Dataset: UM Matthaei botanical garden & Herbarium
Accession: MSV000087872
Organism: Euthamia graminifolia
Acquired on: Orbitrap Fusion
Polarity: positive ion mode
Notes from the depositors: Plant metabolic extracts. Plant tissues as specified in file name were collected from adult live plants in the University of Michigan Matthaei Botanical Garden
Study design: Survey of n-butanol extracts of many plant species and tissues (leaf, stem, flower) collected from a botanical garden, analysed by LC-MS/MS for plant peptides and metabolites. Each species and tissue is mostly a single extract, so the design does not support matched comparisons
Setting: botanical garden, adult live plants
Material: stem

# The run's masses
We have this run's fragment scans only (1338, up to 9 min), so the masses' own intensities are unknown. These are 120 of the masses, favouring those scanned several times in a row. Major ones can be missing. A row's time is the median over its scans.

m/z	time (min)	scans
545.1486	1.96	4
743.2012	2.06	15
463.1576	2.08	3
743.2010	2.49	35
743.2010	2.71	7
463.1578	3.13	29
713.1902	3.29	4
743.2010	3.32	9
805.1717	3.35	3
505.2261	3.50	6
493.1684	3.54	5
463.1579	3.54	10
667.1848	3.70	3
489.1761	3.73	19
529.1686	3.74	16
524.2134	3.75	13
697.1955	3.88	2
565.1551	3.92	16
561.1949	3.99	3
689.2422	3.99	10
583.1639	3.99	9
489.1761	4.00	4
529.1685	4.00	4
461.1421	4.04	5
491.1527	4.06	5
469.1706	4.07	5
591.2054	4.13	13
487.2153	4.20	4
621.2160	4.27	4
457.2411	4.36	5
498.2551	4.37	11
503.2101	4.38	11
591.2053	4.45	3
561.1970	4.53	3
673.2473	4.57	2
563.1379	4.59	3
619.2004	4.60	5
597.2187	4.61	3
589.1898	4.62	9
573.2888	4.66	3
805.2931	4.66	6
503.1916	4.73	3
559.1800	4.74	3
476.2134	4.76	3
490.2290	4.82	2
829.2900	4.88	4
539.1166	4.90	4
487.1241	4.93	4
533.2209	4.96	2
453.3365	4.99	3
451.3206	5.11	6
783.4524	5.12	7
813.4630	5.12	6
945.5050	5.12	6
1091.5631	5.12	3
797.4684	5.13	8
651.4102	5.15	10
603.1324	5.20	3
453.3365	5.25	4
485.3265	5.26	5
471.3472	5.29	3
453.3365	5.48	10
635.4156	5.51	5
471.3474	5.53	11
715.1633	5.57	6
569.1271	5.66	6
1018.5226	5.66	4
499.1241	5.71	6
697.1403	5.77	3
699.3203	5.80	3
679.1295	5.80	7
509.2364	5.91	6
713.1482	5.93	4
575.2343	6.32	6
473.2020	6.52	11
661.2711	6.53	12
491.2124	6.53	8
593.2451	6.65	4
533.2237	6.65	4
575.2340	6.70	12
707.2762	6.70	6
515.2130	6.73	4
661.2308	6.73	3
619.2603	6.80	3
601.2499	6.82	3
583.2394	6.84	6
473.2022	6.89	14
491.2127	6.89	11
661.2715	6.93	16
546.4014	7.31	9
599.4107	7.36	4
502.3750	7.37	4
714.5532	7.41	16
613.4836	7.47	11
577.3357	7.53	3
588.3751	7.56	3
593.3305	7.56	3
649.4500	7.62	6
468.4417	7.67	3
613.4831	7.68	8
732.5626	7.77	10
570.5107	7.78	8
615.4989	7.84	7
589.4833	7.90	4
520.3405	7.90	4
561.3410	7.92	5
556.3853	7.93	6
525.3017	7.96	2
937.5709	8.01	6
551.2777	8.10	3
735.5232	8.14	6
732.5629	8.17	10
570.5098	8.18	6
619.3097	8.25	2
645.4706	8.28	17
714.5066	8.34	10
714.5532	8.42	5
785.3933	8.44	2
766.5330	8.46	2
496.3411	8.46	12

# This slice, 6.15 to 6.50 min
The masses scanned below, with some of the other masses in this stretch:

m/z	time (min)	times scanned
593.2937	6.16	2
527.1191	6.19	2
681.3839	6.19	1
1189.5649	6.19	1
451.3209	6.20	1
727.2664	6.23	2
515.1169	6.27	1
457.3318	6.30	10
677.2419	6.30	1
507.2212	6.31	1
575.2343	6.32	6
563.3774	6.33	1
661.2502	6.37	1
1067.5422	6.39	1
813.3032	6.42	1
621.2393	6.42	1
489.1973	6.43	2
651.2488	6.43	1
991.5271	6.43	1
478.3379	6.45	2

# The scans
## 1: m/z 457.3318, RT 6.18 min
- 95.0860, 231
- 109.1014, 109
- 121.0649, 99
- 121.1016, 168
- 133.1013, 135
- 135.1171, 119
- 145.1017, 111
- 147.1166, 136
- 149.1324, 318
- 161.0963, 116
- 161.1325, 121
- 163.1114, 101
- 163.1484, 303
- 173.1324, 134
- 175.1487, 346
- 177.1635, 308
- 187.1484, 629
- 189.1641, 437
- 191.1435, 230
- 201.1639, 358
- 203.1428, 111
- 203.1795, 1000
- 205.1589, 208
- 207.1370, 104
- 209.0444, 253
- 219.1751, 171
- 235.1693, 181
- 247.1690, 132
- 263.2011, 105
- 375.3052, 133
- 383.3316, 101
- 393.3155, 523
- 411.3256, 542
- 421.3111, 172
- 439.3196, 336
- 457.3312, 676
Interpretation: Level 3: related to the [M+H]+ ion of Maslinic acid, CC1(C)CCC2(C(=O)O)CCC3(C)C(=CCC4C5(C)CC(O)C(O)C(C)(C)C5CCC43C)C2C1, with -CH4 (-16.0313 Da). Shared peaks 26, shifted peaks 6. Ion C29H45O4+, neutral C29H44O4. Treat the relationship as a lead only.
Peaks:
  457.3312: precursor
  421.3111: C29H41O2+
  411.3256: C28H43O2+
  393.3155: C28H41O+
  375.3052: C28H39+
  219.1751: C15H23O+
  205.1589: C14H21O+
  203.1795: C15H23+
  203.1428: C14H19O+
  201.1639: C15H21+
  191.1435: C13H19O+
  189.1641: C14H21+
  187.1484: C14H19+
  177.1635: C13H21+
  175.1487: C13H19+
  173.1324: C13H17+
  163.1484: C12H19+
  163.1114: C11H15O+
  161.1325: C12H17+
  149.1324: C11H17+
  147.1166: C11H15+
  145.1017: C11H13+
  135.1171: C10H15+
  133.1013: C10H13+
  121.1016: C9H13+
  109.1014: C8H13+
  95.0860: C7H11+

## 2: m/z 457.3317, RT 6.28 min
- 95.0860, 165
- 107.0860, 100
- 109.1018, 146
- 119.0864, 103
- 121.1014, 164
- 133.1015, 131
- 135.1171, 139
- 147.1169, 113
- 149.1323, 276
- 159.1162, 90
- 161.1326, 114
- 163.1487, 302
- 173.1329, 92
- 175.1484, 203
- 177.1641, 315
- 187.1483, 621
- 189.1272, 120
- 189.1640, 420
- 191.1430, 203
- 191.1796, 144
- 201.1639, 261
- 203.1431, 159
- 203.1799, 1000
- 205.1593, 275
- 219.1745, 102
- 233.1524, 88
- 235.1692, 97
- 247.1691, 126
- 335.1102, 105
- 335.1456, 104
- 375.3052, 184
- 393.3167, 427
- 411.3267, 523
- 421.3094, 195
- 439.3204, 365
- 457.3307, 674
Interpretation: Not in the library, but it fragments like Maslinic acid (CC1(C)CCC2(C(=O)O)CCC3(C)C(=CCC4C5(C)CC(O)C(O)C(C)(C)C5CCC43C)C2C1) offset by -16.0313 = -CH4. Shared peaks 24, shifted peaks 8. Likely C29H44O4, observed as [M+H]+. The scaffold is a hypothesis.
Peaks:
  457.3307: precursor
  411.3267: C28H43O2+
  393.3167: C28H41O+
  375.3052: C28H39+
  219.1745: C15H23O+
  205.1593: C14H21O+
  203.1799: C15H23+
  203.1431: C14H19O+
  201.1639: C15H21+
  191.1796: C14H23+
  191.1430: C13H19O+
  189.1640: C14H21+
  189.1272: C13H17O+
  187.1483: C14H19+
  177.1641: C13H21+
  175.1484: C13H19+
  173.1329: C13H17+
  163.1487: C12H19+
  161.1326: C12H17+
  159.1162: C12H15+
  149.1323: C11H17+
  147.1169: C11H15+
  135.1171: C10H15+
  133.1015: C10H13+
  121.1014: C9H13+
  119.0864: C9H11+
  109.1018: C8H13+
  107.0860: C8H11+
  95.0860: C7H11+

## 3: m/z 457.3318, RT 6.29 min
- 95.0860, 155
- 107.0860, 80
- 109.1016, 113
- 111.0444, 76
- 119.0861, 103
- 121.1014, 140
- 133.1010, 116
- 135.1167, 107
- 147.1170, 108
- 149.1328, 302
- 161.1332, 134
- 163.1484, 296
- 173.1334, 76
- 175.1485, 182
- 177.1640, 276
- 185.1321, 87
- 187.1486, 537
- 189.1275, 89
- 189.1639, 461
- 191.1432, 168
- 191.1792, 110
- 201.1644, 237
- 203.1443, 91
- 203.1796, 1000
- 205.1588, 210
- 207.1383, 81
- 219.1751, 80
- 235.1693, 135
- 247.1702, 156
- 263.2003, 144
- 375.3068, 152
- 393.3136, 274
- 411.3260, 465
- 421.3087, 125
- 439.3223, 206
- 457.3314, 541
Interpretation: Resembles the [M+H]+ spectrum of Maslinic acid (CC1(C)CCC2(C(=O)O)CCC3(C)C(=CCC4C5(C)CC(O)C(O)C(C)(C)C5CCC43C)C2C1, m/z 473.3625); the precursor differs by -CH4. 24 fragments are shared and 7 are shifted. Formula C29H44O4, [M+H]+. The link is tentative.
Peaks:
  457.3314: precursor
  439.3223: C29H43O3+
  411.3260: C28H43O2+
  219.1751: C15H23O+
  205.1588: C14H21O+
  203.1796: C15H23+
  203.1443: C14H19O+
  201.1644: C15H21+
  191.1792: C14H23+
  191.1432: C13H19O+
  189.1639: C14H21+
  189.1275: C13H17O+
  187.1486: C14H19+
  185.1321: C14H17+
  177.1640: C13H21+
  175.1485: C13H19+
  173.1334: C13H17+
  163.1484: C12H19+
  161.1332: C12H17+
  149.1328: C11H17+
  147.1170: C11H15+
  135.1167: C10H15+
  133.1010: C10H13+
  121.1014: C9H13+
  119.0861: C9H11+
  109.1016: C8H13+
  107.0860: C8H11+
  95.0860: C7H11+

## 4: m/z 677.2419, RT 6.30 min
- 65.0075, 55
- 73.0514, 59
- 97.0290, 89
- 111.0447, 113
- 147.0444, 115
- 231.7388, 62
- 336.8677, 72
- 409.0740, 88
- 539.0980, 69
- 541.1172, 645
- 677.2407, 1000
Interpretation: Best ion formula, uncertain: C31H42NaO15+. (p = 0.87).
Peaks:
  677.2407: precursor
  541.1172: C21H26NaO15+
  409.0740: C16H18NaO11+
  147.0444: C9H7O2+
  111.0447: C6H7O2+
  97.0290: C5H5O2+

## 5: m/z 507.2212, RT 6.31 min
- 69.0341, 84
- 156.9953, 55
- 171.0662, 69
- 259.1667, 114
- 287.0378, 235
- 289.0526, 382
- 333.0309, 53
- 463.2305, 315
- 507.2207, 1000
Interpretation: C24H36NaO10+; most likely C24H36O10 as [M+Na]+. No structure assigned. (p = 0.81).
Peaks:
  507.2207: precursor
  463.2305: C23H36NaO8+
  289.0526: C9H14NaO9+
  287.0378: C9H12NaO9+
  259.1667: C15H24NaO2+
  171.0662: C8H11O4+
  69.0341: C4H5O+

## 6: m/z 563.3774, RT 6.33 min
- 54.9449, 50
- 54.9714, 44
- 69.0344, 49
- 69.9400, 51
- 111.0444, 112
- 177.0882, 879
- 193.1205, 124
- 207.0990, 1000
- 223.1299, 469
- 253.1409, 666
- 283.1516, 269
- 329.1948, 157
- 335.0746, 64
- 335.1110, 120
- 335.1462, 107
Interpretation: Best ion formula, uncertain: C33H53O7+. What was isolated is the M+2 isotope of that ion.

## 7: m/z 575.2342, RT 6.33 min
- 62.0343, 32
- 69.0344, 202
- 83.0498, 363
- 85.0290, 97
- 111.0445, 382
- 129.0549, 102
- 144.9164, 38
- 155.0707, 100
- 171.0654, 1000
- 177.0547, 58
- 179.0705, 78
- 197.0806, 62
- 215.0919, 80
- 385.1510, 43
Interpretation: Level 4: C26H39O14+.
Peaks:
  385.1510: C18H25O9+
  215.0919: C10H15O5+
  197.0806: C10H13O4+
  179.0705: C10H11O3+
  177.0547: C10H9O3+
  171.0654: C8H11O4+
  155.0707: C8H11O3+
  129.0549: C6H9O3+
  111.0445: C6H7O2+
  85.0290: C4H5O2+
  83.0498: C5H7O+
  69.0344: C4H5O+

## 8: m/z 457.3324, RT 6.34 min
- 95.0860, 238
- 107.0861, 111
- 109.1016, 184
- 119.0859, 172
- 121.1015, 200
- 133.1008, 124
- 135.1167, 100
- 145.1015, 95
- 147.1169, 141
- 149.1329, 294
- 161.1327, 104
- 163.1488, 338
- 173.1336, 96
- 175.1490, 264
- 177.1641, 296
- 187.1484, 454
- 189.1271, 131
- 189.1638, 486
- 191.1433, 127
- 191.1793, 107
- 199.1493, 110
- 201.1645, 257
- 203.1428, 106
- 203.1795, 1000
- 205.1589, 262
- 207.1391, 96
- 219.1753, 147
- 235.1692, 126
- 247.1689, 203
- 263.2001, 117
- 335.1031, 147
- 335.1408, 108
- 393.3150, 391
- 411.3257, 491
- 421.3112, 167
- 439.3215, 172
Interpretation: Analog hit: Maslinic acid | CC1(C)CCC2(C(=O)O)CCC3(C)C(=CCC4C5(C)CC(O)C(O)C(C)(C)C5CCC43C)C2C1 | [M+H]+ | delta -16.0313 | -CH4. (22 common, 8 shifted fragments) Ion C29H45O4+, neutral C29H44O4. The scaffold is a hypothesis.
Peaks:
  421.3112: C29H41O2+
  411.3257: C28H43O2+
  393.3150: C28H41O+
  219.1753: C15H23O+
  205.1589: C14H21O+
  203.1795: C15H23+
  203.1428: C14H19O+
  201.1645: C15H21+
  199.1493: C15H19+
  191.1793: C14H23+
  191.1433: C13H19O+
  189.1638: C14H21+
  189.1271: C13H17O+
  187.1484: C14H19+
  177.1641: C13H21+
  175.1490: C13H19+
  173.1336: C13H17+
  163.1488: C12H19+
  161.1327: C12H17+
  149.1329: C11H17+
  147.1169: C11H15+
  145.1015: C11H13+
  135.1167: C10H15+
  133.1008: C10H13+
  121.1015: C9H13+
  119.0859: C9H11+
  109.1016: C8H13+
  107.0861: C8H11+
  95.0860: C7H11+

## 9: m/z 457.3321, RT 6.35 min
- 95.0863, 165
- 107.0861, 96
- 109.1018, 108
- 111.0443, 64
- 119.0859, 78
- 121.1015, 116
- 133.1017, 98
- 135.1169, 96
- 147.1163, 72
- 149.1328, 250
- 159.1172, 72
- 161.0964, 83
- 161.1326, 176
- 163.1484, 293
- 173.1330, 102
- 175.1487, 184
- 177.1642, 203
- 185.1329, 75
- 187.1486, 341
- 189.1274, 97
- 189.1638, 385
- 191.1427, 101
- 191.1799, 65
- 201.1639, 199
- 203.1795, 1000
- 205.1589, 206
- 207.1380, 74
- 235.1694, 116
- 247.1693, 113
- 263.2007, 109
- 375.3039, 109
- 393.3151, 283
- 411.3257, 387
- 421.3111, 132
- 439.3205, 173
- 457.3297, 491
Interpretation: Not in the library, but it fragments like Maslinic acid (CC1(C)CCC2(C(=O)O)CCC3(C)C(=CCC4C5(C)CC(O)C(O)C(C)(C)C5CCC43C)C2C1) offset by -16.0313 = -CH4. (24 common, 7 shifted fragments) Formula C29H44O4, [M+H]+. Treat the relationship as a lead only.
Peaks:
  457.3297: precursor
  421.3111: C29H41O2+
  411.3257: C28H43O2+
  393.3151: C28H41O+
  205.1589: C14H21O+
  203.1795: C15H23+
  201.1639: C15H21+
  191.1799: C14H23+
  191.1427: C13H19O+
  189.1638: C14H21+
  189.1274: C13H17O+
  187.1486: C14H19+
  185.1329: C14H17+
  177.1642: C13H21+
  175.1487: C13H19+
  173.1330: C13H17+
  163.1484: C12H19+
  161.1326: C12H17+
  159.1172: C12H15+
  149.1328: C11H17+
  147.1163: C11H15+
  135.1169: C10H15+
  133.1017: C10H13+
  121.1015: C9H13+
  119.0859: C9H11+
  109.1018: C8H13+
  107.0861: C8H11+
  95.0863: C7H11+

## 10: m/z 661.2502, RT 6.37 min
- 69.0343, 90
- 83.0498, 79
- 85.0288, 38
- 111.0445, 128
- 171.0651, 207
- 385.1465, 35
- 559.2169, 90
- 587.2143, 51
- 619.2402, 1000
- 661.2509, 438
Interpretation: C33H41O14+; most likely C33H40O14 as [M+H]+. No structure assigned. (p = 0.86). Likely class: Flavonoids. A better scan would help confirm this.
Peaks:
  661.2509: precursor
  619.2402: C31H39O13+
  587.2143: C30H35O12+
  559.2169: C29H35O11+
  171.0651: C8H11O4+
  111.0445: C6H7O2+
  83.0498: C5H7O+
  69.0343: C4H5O+

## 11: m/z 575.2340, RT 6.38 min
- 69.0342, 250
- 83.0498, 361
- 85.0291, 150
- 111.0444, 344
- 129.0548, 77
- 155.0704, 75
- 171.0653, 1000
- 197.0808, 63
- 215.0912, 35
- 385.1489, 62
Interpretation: Best formula C26H38O14 as [M+H]+; not identified further.
Peaks:
  385.1489: C18H25O9+
  197.0808: C10H13O4+
  171.0653: C8H11O4+
  155.0704: C8H11O3+
  129.0548: C6H9O3+
  111.0444: C6H7O2+
  85.0291: C4H5O2+
  83.0498: C5H7O+
  69.0342: C4H5O+

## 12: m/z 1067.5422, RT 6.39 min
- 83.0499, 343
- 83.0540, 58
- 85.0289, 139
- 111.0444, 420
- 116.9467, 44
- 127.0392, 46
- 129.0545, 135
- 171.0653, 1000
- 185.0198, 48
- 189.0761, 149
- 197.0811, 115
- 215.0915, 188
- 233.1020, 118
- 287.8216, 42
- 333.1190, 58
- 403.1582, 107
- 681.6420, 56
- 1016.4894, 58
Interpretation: Tentatively CC1OC(OC2C(CO)OC(OCC3OC(OC(=O)C45CCC(C)(C)CC4C4=CCC6C7(C)CCC(OC8OC(CO)C(O)C(O)C8O)C(C)(C=O)C7CCC6(C)C4(C)CC5)C(O)C(O)C3O)C(O)C2O)C(O)C(O)C1O or a related isomer (C54H86O23, [M+H-2H2O]+). (p = 0.51). Likely class: Prenol lipids.
Peaks:
  333.1190: C14H21O9+
  233.1020: C10H17O6+
  215.0915: C10H15O5+
  197.0811: C10H13O4+
  189.0761: C8H13O5+
  171.0653: C8H11O4+
  129.0545: C6H9O3+
  127.0392: C6H7O3+
  111.0444: C6H7O2+
  85.0289: C4H5O2+
  83.0499: C5H7O+

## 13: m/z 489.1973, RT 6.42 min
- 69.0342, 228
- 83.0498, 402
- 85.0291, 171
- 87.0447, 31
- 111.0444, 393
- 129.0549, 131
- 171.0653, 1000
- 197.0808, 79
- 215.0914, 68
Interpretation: Composition C22H33O12+; not identified further. (p = 0.98).
Peaks:
  215.0914: C10H15O5+
  197.0808: C10H13O4+
  171.0653: C8H11O4+
  129.0549: C6H9O3+
  111.0444: C6H7O2+
  85.0291: C4H5O2+
  83.0498: C5H7O+
  69.0342: C4H5O+

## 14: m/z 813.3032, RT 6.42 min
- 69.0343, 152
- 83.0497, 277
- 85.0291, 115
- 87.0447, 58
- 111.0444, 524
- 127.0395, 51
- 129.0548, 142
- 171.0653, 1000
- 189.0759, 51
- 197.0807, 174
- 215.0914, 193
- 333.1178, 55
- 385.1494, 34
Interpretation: Best ion formula, uncertain: C34H53O22+. (p = 0.67).
Peaks:
  333.1178: C14H21O9+
  215.0914: C10H15O5+
  197.0807: C10H13O4+
  189.0759: C8H13O5+
  171.0653: C8H11O4+
  129.0548: C6H9O3+
  127.0395: C6H7O3+
  111.0444: C6H7O2+
  87.0447: C4H7O2+
  85.0291: C4H5O2+
  83.0497: C5H7O+
  69.0343: C4H5O+

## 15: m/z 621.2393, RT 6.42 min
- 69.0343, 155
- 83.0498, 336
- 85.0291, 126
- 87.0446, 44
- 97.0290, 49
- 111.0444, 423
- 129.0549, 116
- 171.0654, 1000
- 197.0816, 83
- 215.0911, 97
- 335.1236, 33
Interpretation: C27H41O16+; most likely C27H40O16 as [M+H]+. No structure assigned. (p = 0.76).
Peaks:
  215.0911: C10H15O5+
  197.0816: C10H13O4+
  171.0654: C8H11O4+
  129.0549: C6H9O3+
  111.0444: C6H7O2+
  97.0290: C5H5O2+
  87.0446: C4H7O2+
  85.0291: C4H5O2+
  83.0498: C5H7O+
  69.0343: C4H5O+

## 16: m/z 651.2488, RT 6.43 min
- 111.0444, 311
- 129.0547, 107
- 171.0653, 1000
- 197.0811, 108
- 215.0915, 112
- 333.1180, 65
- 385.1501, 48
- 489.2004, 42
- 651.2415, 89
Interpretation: By mass alone: 171.0653 C8H11O4+, 129.0547 C6H9O3+, 111.0444 C6H7O2+. Formula candidates: C23H44ClN4O15+ 0.09; C33H39N4O8S+ 0.09. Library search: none.

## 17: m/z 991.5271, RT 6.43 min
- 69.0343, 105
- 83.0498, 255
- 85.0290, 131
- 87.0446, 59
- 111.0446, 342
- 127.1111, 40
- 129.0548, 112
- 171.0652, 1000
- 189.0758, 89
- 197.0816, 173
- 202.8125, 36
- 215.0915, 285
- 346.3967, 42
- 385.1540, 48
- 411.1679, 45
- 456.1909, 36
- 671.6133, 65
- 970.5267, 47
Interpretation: Best ion formula, uncertain: C50H80NaO18+. This ion alone may not settle the call. (p = 0.68).
Peaks:
  215.0915: C10H15O5+
  197.0816: C10H13O4+
  189.0758: C8H13O5+
  171.0652: C8H11O4+
  129.0548: C6H9O3+
  127.1111: C8H15O+
  111.0446: C6H7O2+
  87.0446: C4H7O2+
  85.0290: C4H5O2+
  83.0498: C5H7O+
  69.0343: C4H5O+

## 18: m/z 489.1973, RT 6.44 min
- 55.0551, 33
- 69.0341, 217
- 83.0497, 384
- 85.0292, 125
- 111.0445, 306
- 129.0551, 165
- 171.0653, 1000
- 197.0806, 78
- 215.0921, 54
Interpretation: Composition C22H33O12+; not identified further. (p = 0.98).
Peaks:
  215.0921: C10H15O5+
  197.0806: C10H13O4+
  171.0653: C8H11O4+
  129.0551: C6H9O3+
  111.0445: C6H7O2+
  85.0292: C4H5O2+
  83.0497: C5H7O+
  69.0341: C4H5O+

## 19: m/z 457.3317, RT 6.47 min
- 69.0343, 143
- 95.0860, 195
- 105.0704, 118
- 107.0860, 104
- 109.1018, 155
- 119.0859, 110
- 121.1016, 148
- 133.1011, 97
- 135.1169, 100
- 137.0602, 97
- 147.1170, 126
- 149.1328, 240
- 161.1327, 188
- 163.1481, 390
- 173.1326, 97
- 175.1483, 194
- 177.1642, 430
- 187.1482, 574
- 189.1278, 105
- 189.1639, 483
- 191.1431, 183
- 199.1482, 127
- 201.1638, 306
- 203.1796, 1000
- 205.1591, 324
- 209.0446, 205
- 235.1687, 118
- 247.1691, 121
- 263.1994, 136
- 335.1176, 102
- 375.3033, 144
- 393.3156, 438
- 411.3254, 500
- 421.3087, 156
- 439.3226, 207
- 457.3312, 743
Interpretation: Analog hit: Maslinic acid | CC1(C)CCC2(C(=O)O)CCC3(C)C(=CCC4C5(C)CC(O)C(O)C(C)(C)C5CCC43C)C2C1 | [M+H]+ | delta -16.0313 | -CH4. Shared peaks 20, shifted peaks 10. Ion C29H45O4+, neutral C29H44O4. Treat the relationship as a lead only.
Peaks:
  457.3312: precursor
  439.3226: C29H43O3+
  411.3254: C28H43O2+
  393.3156: C28H41O+
  205.1591: C14H21O+
  203.1796: C15H23+
  201.1638: C15H21+
  199.1482: C15H19+
  191.1431: C13H19O+
  189.1639: C14H21+
  189.1278: C13H17O+
  187.1482: C14H19+
  177.1642: C13H21+
  175.1483: C13H19+
  173.1326: C13H17+
  163.1481: C12H19+
  161.1327: C12H17+
  149.1328: C11H17+
  147.1170: C11H15+
  135.1169: C10H15+
  133.1011: C10H13+
  121.1016: C9H13+
  119.0859: C9H11+
  109.1018: C8H13+
  107.0860: C8H11+
  105.0704: C8H9+
  95.0860: C7H11+

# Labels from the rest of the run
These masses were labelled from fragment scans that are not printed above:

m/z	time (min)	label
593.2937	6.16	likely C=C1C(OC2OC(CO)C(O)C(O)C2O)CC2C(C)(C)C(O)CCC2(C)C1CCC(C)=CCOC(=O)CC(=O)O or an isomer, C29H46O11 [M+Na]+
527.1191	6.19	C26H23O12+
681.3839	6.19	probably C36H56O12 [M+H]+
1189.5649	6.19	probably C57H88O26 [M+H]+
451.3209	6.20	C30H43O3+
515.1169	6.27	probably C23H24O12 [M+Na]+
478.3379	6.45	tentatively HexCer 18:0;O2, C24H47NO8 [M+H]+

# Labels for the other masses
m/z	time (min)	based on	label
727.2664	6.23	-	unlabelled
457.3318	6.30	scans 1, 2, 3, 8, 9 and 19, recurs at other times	probably C29H44O4 [M+H]+ (perhaps background, or a peak's tail)
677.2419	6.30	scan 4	tentatively C31H42NaO15+
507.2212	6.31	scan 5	probably C24H36O10 [M+Na]+
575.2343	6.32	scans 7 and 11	probably C26H38O14 [M+H]+
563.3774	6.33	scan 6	perhaps an isotope peak of C33H53O7+
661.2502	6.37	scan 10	probably C33H40O14 [M+H]+
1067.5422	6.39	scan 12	tentatively CC1OC(OC2C(CO)OC(OCC3OC(OC(=O)C45CCC(C)(C)CC4C4=CCC6C7(C)CCC(OC8OC(CO)C(O)C(O)C8O)C(C)(C=O)C7CCC6(C)C4(C)CC5)C(O)C(O)C3O)C(O)C2O)C(O)C(O)C1O or an isomer, C54H86O23 [M+H-2H2O]+
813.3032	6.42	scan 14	tentatively C34H53O22+
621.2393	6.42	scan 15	probably C27H40O16 [M+H]+
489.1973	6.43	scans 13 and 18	C22H33O12+
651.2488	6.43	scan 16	unlabelled
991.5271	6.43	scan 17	tentatively C50H80NaO18+